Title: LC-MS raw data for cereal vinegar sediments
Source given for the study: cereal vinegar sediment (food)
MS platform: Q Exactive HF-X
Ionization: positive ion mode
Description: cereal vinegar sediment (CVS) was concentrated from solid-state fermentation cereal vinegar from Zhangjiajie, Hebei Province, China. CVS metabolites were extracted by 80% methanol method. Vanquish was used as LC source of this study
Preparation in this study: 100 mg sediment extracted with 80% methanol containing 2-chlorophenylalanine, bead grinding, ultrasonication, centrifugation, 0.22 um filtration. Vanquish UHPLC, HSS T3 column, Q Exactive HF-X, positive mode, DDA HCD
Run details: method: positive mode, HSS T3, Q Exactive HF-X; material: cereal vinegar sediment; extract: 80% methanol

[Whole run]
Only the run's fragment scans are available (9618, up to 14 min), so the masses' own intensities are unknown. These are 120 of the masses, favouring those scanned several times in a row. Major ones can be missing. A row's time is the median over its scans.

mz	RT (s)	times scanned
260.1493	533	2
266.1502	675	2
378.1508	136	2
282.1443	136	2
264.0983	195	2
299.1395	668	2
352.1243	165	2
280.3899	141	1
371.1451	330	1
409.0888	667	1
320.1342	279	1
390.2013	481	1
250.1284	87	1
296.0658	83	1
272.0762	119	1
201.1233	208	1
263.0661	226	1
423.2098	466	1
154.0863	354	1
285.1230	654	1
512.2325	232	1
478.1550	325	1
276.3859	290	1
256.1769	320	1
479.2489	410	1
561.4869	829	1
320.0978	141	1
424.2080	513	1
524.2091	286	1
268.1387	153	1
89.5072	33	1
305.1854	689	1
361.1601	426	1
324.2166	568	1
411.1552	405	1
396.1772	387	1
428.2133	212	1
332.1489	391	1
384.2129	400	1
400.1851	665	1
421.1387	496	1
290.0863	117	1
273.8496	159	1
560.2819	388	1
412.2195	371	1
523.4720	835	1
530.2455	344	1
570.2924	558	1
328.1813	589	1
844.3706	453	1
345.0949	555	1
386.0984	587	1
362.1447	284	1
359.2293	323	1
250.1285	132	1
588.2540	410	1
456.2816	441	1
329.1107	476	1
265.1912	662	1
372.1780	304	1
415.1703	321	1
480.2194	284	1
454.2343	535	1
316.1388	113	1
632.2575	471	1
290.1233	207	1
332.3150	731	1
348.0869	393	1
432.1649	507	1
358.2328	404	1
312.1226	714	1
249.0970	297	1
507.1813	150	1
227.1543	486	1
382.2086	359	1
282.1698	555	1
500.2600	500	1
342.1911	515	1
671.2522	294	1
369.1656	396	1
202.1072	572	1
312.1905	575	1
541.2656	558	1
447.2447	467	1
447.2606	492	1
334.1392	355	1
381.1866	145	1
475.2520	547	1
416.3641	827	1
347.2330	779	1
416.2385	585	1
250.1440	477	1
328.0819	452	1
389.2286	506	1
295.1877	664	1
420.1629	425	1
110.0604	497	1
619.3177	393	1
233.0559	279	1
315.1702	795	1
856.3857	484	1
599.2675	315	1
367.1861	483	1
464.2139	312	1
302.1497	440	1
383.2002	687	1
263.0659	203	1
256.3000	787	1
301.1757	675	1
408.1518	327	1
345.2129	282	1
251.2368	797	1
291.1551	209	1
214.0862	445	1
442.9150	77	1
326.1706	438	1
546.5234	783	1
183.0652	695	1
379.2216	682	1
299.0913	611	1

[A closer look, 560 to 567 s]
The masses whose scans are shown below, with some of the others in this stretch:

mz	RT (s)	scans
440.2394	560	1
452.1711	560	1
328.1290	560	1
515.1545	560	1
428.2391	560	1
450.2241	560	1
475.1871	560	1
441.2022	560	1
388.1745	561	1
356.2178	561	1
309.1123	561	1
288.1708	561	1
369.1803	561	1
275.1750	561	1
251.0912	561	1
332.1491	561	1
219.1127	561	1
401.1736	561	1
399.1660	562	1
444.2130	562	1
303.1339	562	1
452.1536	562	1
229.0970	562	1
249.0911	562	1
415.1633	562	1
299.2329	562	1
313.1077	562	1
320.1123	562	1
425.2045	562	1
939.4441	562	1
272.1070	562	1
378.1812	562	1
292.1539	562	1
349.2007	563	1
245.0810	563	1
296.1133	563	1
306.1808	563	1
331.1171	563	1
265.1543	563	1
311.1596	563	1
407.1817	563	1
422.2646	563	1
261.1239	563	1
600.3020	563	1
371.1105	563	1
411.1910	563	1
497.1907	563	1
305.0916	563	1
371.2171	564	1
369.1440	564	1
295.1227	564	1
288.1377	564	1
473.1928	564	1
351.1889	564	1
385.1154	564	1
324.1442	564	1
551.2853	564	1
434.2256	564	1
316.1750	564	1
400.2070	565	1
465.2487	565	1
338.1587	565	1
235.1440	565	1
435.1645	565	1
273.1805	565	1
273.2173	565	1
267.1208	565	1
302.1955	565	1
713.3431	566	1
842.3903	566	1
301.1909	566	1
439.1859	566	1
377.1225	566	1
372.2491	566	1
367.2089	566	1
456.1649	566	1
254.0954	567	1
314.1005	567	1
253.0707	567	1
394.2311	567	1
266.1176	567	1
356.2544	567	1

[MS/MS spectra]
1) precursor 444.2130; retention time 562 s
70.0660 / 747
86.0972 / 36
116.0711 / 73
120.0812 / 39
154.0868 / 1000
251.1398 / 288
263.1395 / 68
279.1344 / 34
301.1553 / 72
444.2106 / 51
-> Formula candidates: C23H30N3O6+, score 0.73. If right, neutral C23H29N3O6, [M+H]+. Under C23H30N3O6+: peaks explained: 301.1553 C17H21N2O3+, 263.1395 C14H19N2O3+, 251.1398 C13H19N2O3+, 154.0868 C8H12NO2+, 116.0711 C5H10NO2+, 70.0660 C4H8N+.

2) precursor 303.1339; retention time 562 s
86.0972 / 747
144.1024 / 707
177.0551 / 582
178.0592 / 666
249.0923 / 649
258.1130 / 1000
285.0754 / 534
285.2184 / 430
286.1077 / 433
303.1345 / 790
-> Ion C16H19N2O4+, likely [M+H]+ of C16H18N2O4; structure open.
Annotated peaks: m/z 86.0972 C5H12N+; m/z 144.1024 C7H14NO2+; m/z 177.0551 C10H9O3+; m/z 258.1130 C15H16NO3+ (loss of CH3NO); m/z 286.1077 C16H16NO4+ (loss of NH3); m/z 303.1345 C16H19N2O4+ precursor

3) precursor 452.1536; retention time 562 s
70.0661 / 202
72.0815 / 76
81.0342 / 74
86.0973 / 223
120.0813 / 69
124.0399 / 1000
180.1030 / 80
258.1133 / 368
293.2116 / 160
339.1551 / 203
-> Small ions: 124.0399 C6H6NO2+, 120.0813 C8H10N+, 86.0973 C5H12N+, 81.0342 C5H5O+, 72.0815 C4H10N+, 70.0661 C4H8N+.

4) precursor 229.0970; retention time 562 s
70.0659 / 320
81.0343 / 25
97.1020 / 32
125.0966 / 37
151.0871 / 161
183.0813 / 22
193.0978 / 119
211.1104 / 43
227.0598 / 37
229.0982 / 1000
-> Tentative composition C13H13N2O2+.

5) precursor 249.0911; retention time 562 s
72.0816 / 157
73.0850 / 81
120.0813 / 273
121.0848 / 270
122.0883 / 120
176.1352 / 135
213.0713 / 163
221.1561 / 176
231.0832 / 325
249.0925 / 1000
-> Mass differences fit 2 H2O to 213.0713. Small ions: 120.0813 C8H10N+, 72.0816 C4H10N+.

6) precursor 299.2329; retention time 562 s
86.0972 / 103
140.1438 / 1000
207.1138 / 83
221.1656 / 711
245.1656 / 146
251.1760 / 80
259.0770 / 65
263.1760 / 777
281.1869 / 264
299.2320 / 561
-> Small ions: 140.1438 C9H18N+, 86.0972 C5H12N+.

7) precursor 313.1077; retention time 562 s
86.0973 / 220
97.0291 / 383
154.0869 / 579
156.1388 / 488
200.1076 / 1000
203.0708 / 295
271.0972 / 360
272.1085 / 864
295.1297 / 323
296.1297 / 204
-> Small ions: 156.1388 C9H18NO+, 154.0869 C8H12NO2+, 97.0291 C5H5O2+, 86.0973 C5H12N+.

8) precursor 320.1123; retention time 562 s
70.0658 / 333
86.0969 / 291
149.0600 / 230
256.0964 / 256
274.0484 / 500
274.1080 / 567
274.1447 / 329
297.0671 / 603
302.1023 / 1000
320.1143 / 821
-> Ion C16H18NO6+, likely [M+H]+ of C16H17NO6; structure open.

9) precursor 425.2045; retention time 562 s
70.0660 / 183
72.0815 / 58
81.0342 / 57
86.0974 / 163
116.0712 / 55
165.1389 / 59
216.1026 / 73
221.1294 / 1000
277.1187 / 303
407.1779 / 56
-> Small ions: 165.1389 C10H17N2+, 116.0712 C5H10NO2+, 86.0974 C5H12N+, 81.0342 C5H5O+, 72.0815 C4H10N+, 70.0660 C4H8N+.

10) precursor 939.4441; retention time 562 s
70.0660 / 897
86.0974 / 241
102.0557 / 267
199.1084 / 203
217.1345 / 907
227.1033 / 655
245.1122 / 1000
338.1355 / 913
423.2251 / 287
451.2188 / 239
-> Small ions: 102.0557 C4H8NO2+, 86.0974 C5H12N+, 70.0660 C4H8N+.

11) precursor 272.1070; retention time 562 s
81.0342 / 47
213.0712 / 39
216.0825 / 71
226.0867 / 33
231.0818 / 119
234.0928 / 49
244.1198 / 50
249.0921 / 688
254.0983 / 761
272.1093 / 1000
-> Mass differences fit H2O to 254.0983. Small ions: 81.0342 C5H5O+.

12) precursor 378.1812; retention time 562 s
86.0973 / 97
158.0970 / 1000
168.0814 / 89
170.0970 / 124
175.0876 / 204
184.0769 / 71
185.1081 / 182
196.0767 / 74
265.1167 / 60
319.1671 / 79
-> Ion C22H24N3O3+, likely [M+H]+ of C22H23N3O3; structure open.
Annotated peaks: m/z 86.0973 C5H12N+; m/z 158.0970 C11H12N+; m/z 168.0814 C12H10N+; m/z 170.0970 C12H12N+; m/z 175.0876 C10H11N2O+; m/z 184.0769 C12H10NO+; m/z 185.1081 C12H13N2+; m/z 196.0767 C13H10NO+

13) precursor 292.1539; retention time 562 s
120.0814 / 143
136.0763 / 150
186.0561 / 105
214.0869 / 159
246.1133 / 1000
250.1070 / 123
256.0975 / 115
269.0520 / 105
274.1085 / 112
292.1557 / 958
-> Ion C16H22NO4+, likely [M+H]+ of C16H21NO4; structure open.
Annotated peaks: m/z 120.0814 C8H10N+; m/z 136.0763 C8H10NO+; m/z 214.0869 C13H12NO2+; m/z 246.1133 C14H16NO3+ (loss of C2H6O); m/z 292.1557 C16H22NO4+ precursor

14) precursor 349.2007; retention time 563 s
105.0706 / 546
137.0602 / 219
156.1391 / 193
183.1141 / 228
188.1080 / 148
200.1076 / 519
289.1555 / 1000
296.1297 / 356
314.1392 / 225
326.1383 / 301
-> Small ions: 156.1391 C9H18NO+, 105.0706 C8H9+.

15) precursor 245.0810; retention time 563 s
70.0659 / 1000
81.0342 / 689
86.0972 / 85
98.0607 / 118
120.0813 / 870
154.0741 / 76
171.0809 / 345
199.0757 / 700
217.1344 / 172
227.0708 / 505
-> Mass differences fit H2O to 227.0708, CH2O2 to 199.0757, C2H2O3 to 171.0809. Small ions: 98.0607 C5H8NO+, 86.0972 C5H12N+, 81.0342 C5H5O+, 70.0659 C4H8N+.

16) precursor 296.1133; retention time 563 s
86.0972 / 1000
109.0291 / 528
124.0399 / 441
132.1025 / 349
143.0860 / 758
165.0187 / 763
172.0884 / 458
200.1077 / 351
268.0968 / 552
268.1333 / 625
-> Ion C14H18NO6+, likely [M+H]+ of C14H17NO6; structure open.
Annotated peaks: m/z 86.0972 C5H12N+; m/z 109.0291 C6H5O2+; m/z 124.0399 C6H6NO2+; m/z 132.1025 C6H14NO2+; m/z 143.0860 C11H11+; m/z 165.0187 C8H5O4+; m/z 172.0884 C12H12O+•; m/z 200.1077 C13H14NO+ (loss of CH4O5)

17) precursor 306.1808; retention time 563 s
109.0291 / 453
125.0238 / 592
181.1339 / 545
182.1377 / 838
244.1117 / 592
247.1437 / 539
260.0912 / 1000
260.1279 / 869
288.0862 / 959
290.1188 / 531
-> Tentative composition C16H24N3O3+. Another ion of the same compound would help confirm this.

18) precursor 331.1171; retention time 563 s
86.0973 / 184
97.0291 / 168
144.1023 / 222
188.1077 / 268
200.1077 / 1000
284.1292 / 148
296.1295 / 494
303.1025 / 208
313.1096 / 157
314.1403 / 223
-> Likely calcium adduct ion: CaC13H22N3O3Na+.

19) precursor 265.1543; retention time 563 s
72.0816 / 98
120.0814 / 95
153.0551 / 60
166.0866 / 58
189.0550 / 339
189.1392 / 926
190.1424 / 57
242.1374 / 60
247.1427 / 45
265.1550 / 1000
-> Ion C14H21N2O3+, likely [M+H]+ of C14H20N2O3; structure open.
Annotated peaks: m/z 72.0816 C4H10N+; m/z 120.0814 C8H10N+; m/z 153.0551 C8H9O3+; m/z 166.0866 C9H12NO2+ (loss of C5H9NO); m/z 189.1392 C12H17N2+ (loss of C2H4O3); m/z 265.1550 C14H21N2O3+ precursor

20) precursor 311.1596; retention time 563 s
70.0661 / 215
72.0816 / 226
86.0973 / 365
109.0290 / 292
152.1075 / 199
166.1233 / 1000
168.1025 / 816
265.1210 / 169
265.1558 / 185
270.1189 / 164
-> Ion C15H23N2O5+, likely [M+H]+ of C15H22N2O5; structure open.
Annotated peaks: m/z 70.0661 C4H8N+; m/z 72.0816 C4H10N+; m/z 86.0973 C5H12N+; m/z 109.0290 C6H5O2+; m/z 152.1075 C9H14NO+; m/z 166.1233 C10H16NO+; m/z 168.1025 C9H14NO2+; m/z 265.1558 C14H21N2O3+ (loss of CH2O2)

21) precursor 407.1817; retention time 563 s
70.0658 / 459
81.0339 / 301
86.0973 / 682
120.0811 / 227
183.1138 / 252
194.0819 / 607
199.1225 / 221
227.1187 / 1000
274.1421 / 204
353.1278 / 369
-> Mass differences fit C6H12O6 to 227.1187. Small ions: 120.0811 C8H10N+, 86.0973 C5H12N+, 81.0339 C5H5O+, 70.0658 C4H8N+.

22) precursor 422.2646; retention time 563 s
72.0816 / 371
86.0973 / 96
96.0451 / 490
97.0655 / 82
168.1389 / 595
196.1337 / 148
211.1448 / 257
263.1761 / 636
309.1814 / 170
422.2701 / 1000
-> Formula candidates: C22H36N3O5+, score 0.60. If right, neutral C22H35N3O5, [M+H]+. Under C22H36N3O5+: fragment formulas: 309.1814 C16H25N2O4+, 263.1761 C15H23N2O2+, 211.1448 C11H19N2O2+, 196.1337 C11H18NO2+, 168.1389 C10H18NO+, 97.0655 C6H9O+, 96.0451 C5H6NO+, 86.0973 C5H12N+, 72.0816 C4H10N+.

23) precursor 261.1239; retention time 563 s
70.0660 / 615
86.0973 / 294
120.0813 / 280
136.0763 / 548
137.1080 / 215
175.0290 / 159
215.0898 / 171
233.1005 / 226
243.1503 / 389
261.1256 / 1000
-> Tentatively cyclo(tyrosyl-prolyl), O=C1NC(Cc2ccc(O)cc2)C(=O)N2CCCC12 or a related isomer (C14H16N2O3, [M+H]+).
Annotated peaks: m/z 70.0660 C4H8N+; m/z 86.0973 C5H12N+; m/z 120.0813 C8H10N+; m/z 136.0763 C8H10NO+; m/z 137.1080 C8H13N2+; m/z 261.1256 C14H17N2O3+ precursor
Chance of each structure for C14H16N2O3 [M+H]+: cyclo(tyrosyl-prolyl), O=C1NC(Cc2ccc(O)cc2)C(=O)N2CCCC12: 0.28; none of these: 0.72

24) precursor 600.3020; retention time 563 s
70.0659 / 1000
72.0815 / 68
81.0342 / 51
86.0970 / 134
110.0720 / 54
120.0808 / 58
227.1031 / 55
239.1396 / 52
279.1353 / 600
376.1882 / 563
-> Tentative composition C30H42N5O8+. The call may need more than this one scan.
Annotated peaks: m/z 70.0659 C4H8N+; m/z 72.0815 C4H10N+; m/z 81.0342 C5H5O+; m/z 86.0970 C5H12N+; m/z 110.0720 C5H8N3+; m/z 120.0808 C8H10N+; m/z 227.1031 C10H15N2O4+; m/z 239.1396 C12H19N2O3+; m/z 279.1353 C14H19N2O4+; m/z 376.1882 C19H26N3O5+

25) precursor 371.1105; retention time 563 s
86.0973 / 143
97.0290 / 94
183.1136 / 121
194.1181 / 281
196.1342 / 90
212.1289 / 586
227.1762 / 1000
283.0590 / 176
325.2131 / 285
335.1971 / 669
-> Small ions: 97.0290 C5H5O2+, 86.0973 C5H12N+.

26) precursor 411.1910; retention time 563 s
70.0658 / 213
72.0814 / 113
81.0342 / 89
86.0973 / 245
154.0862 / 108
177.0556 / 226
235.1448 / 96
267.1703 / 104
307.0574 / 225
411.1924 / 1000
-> Tentative composition C23H27N2O5+.
Annotated peaks: m/z 70.0658 C4H8N+; m/z 72.0814 C4H10N+; m/z 81.0342 C5H5O+; m/z 86.0973 C5H12N+; m/z 154.0862 C8H12NO2+; m/z 177.0556 C10H9O3+; m/z 235.1448 C13H19N2O2+; m/z 411.1924 C23H27N2O5+ precursor

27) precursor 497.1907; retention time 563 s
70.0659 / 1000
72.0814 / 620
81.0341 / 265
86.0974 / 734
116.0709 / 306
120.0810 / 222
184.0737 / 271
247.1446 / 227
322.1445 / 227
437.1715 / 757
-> Mass differences fit C2H4O2 to 437.1715. Small ions: 120.0810 C8H10N+, 116.0709 C5H10NO2+, 86.0974 C5H12N+, 81.0341 C5H5O+, 72.0814 C4H10N+, 70.0659 C4H8N+.

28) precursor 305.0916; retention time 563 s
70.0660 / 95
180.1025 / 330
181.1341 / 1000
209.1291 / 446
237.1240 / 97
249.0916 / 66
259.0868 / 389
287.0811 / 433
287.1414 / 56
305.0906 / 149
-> Tentative composition C18H13N2O3+. A better scan would help confirm this. Some main peaks are unassigned, so the spectrum may be mixed.

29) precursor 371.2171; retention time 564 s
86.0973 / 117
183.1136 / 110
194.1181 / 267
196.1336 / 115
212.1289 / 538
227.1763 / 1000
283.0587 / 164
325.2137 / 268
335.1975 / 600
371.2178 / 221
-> The ion is C18H31N2O6+.
Annotated peaks: m/z 86.0973 C5H12N+; m/z 183.1136 C9H15N2O2+; m/z 194.1181 C11H16NO2+; m/z 196.1336 C11H18NO2+; m/z 212.1289 C11H18NO3+; m/z 227.1763 C12H23N2O2+; m/z 325.2137 C17H29N2O4+ (loss of CH2O2); m/z 335.1975 C18H27N2O4+ (loss of 2 H2O); m/z 371.2178 C18H31N2O6+ precursor

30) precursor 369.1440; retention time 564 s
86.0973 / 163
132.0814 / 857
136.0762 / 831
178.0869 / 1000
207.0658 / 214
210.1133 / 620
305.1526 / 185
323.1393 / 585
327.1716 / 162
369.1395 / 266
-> Ion C20H21N2O5+, likely [M+H]+ of C20H20N2O5; structure open. Likely class: Carboxylic acids and derivatives.
Annotated peaks: m/z 86.0973 C5H12N+; m/z 132.0814 C9H10N+; m/z 136.0762 C8H10NO+; m/z 178.0869 C10H12NO2+; m/z 207.0658 C11H11O4+; m/z 210.1133 C11H16NO3+; m/z 323.1393 C19H19N2O3+ (loss of CH2O2)

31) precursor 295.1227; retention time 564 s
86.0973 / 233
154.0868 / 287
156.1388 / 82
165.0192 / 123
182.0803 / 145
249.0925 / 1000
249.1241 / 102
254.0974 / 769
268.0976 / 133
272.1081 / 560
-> Small ions: 156.1388 C9H18NO+, 154.0868 C8H12NO2+, 86.0973 C5H12N+.

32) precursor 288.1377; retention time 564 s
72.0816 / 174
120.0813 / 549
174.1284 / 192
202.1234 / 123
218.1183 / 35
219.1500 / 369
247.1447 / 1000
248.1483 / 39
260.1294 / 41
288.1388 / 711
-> Small ions: 174.1284 C12H16N+, 120.0813 C8H10N+, 72.0816 C4H10N+.

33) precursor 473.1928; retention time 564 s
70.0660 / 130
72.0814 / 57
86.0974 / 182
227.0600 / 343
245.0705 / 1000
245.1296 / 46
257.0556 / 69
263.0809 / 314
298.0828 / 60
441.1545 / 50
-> Small ions: 86.0974 C5H12N+, 72.0814 C4H10N+, 70.0660 C4H8N+.

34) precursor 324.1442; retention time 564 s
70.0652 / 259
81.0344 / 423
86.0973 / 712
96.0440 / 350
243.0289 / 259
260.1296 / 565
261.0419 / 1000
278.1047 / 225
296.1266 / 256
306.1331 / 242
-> Tentative composition C16H22NO6+.

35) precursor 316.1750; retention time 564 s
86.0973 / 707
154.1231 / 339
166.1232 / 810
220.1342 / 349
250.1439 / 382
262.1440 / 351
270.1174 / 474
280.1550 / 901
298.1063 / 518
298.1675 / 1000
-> Tentative composition C15H26NO6+.
Annotated peaks: m/z 86.0973 C5H12N+; m/z 154.1231 C9H16NO+; m/z 166.1232 C10H16NO+; m/z 220.1342 C13H18NO2+; m/z 262.1440 C15H20NO3+ (loss of 3 H2O); m/z 280.1550 C15H22NO4+ (loss of 2 H2O); m/z 298.1675 C15H24NO5+ (loss of H2O)

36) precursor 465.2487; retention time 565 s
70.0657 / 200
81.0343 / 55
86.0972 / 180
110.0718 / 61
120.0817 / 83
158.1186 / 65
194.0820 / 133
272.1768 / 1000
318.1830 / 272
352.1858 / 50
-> Tentative composition C26H33N4O4+.
Annotated peaks: m/z 70.0657 C4H8N+; m/z 81.0343 C5H5O+; m/z 86.0972 C5H12N+; m/z 110.0718 C5H8N3+; m/z 120.0817 C8H10N+; m/z 158.1186 C8H16NO2+; m/z 194.0820 C10H12NO3+; m/z 272.1768 C16H22N3O+; m/z 318.1830 C17H24N3O3+

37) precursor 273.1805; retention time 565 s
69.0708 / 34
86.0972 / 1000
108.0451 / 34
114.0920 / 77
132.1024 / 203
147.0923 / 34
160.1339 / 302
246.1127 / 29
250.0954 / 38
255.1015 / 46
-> Ion C13H25N2O4+, likely [M+H]+ of C13H24N2O4; structure open. Likely class: Carboxylic acids and derivatives.
Annotated peaks: m/z 86.0972 C5H12N+; m/z 114.0920 C6H12NO+; m/z 132.1024 C6H14NO2+; m/z 160.1339 C8H18NO2+

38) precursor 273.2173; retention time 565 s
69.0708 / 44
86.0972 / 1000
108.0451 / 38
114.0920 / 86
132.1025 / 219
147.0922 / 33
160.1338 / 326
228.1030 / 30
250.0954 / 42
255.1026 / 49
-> Ion C14H29N2O3+, likely [M+H]+ of C14H28N2O3; structure open. Likely class: Carboxylic acids and derivatives.
Annotated peaks: m/z 69.0708 C5H9+; m/z 86.0972 C5H12N+; m/z 114.0920 C6H12NO+; m/z 132.1025 C6H14NO2+; m/z 160.1338 C8H18NO2+

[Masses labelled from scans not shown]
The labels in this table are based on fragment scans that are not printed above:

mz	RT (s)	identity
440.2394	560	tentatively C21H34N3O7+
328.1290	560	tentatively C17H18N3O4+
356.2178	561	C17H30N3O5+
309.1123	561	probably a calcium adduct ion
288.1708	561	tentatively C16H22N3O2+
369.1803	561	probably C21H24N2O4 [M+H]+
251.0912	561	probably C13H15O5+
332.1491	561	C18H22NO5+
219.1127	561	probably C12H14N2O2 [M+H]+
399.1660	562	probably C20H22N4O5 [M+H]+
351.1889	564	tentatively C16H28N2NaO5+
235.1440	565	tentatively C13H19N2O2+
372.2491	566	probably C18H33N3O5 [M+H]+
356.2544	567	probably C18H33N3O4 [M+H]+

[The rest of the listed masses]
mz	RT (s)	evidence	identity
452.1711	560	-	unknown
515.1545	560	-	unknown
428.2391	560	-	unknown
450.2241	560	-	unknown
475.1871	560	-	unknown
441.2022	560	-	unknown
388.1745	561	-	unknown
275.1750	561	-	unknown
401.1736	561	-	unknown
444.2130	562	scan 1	unknown
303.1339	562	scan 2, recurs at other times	probably C16H18N2O4 [M+H]+ (perhaps background, or a peak's tail)
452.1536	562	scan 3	unknown
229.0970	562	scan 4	tentatively C13H13N2O2+
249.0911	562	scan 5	unknown
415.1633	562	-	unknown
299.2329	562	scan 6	unknown
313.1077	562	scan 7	unknown
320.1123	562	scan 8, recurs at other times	probably C16H17NO6 [M+H]+ (perhaps background, or a peak's tail)
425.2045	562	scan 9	unknown
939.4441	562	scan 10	unknown
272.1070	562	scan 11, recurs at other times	unknown (perhaps background, or a peak's tail)
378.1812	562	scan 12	probably C22H23N3O3 [M+H]+
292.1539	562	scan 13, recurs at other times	probably C16H21NO4 [M+H]+ (perhaps background, or a peak's tail)
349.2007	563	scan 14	unknown
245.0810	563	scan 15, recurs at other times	unknown (perhaps background, or a peak's tail)
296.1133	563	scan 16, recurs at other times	probably C14H17NO6 [M+H]+ (perhaps background, or a peak's tail)
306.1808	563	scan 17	tentatively C16H24N3O3+
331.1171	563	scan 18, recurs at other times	probably a calcium adduct ion (perhaps background, or a peak's tail)
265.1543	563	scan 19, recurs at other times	probably C14H20N2O3 [M+H]+ (perhaps background, or a peak's tail)
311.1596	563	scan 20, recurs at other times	probably C15H22N2O5 [M+H]+ (perhaps background, or a peak's tail)
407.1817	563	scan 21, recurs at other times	unknown (perhaps background, or a peak's tail)
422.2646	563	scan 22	unknown
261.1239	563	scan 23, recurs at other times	tentatively cyclo(tyrosyl-prolyl) or an isomer, C14H16N2O3 [M+H]+ (perhaps background, or a peak's tail)
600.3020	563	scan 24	tentatively C30H42N5O8+
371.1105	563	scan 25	unknown
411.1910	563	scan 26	tentatively C23H27N2O5+
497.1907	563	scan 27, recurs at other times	unknown (perhaps background, or a peak's tail)
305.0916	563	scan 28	tentatively C18H13N2O3+ (the spectrum may be mixed)
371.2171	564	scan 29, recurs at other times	C18H31N2O6+ (perhaps background, or a peak's tail)
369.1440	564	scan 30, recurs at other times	probably C20H20N2O5 [M+H]+ (perhaps background, or a peak's tail)
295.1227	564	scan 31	unknown
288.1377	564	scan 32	unknown
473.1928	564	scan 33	unknown
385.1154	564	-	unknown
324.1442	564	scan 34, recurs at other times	tentatively C16H22NO6+ (perhaps background, or a peak's tail)
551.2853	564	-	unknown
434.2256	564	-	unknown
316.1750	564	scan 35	tentatively C15H26NO6+
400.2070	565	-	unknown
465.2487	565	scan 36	tentatively C26H33N4O4+
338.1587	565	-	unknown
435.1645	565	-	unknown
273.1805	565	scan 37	probably C13H24N2O4 [M+H]+
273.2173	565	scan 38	probably C14H28N2O3 [M+H]+
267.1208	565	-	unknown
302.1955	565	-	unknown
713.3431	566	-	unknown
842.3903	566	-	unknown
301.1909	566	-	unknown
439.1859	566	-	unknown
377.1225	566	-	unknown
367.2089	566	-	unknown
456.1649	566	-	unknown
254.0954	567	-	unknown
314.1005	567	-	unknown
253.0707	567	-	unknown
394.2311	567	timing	probably [M+Na]+ of the molecule that gives 372.2491 (C18H33N3O5)
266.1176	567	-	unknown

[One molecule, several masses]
- At 566 s, 2 masses probably come from one molecule, C18H33N3O5: 372.2491 [M+H]+ and 394.2311 [M+Na]+.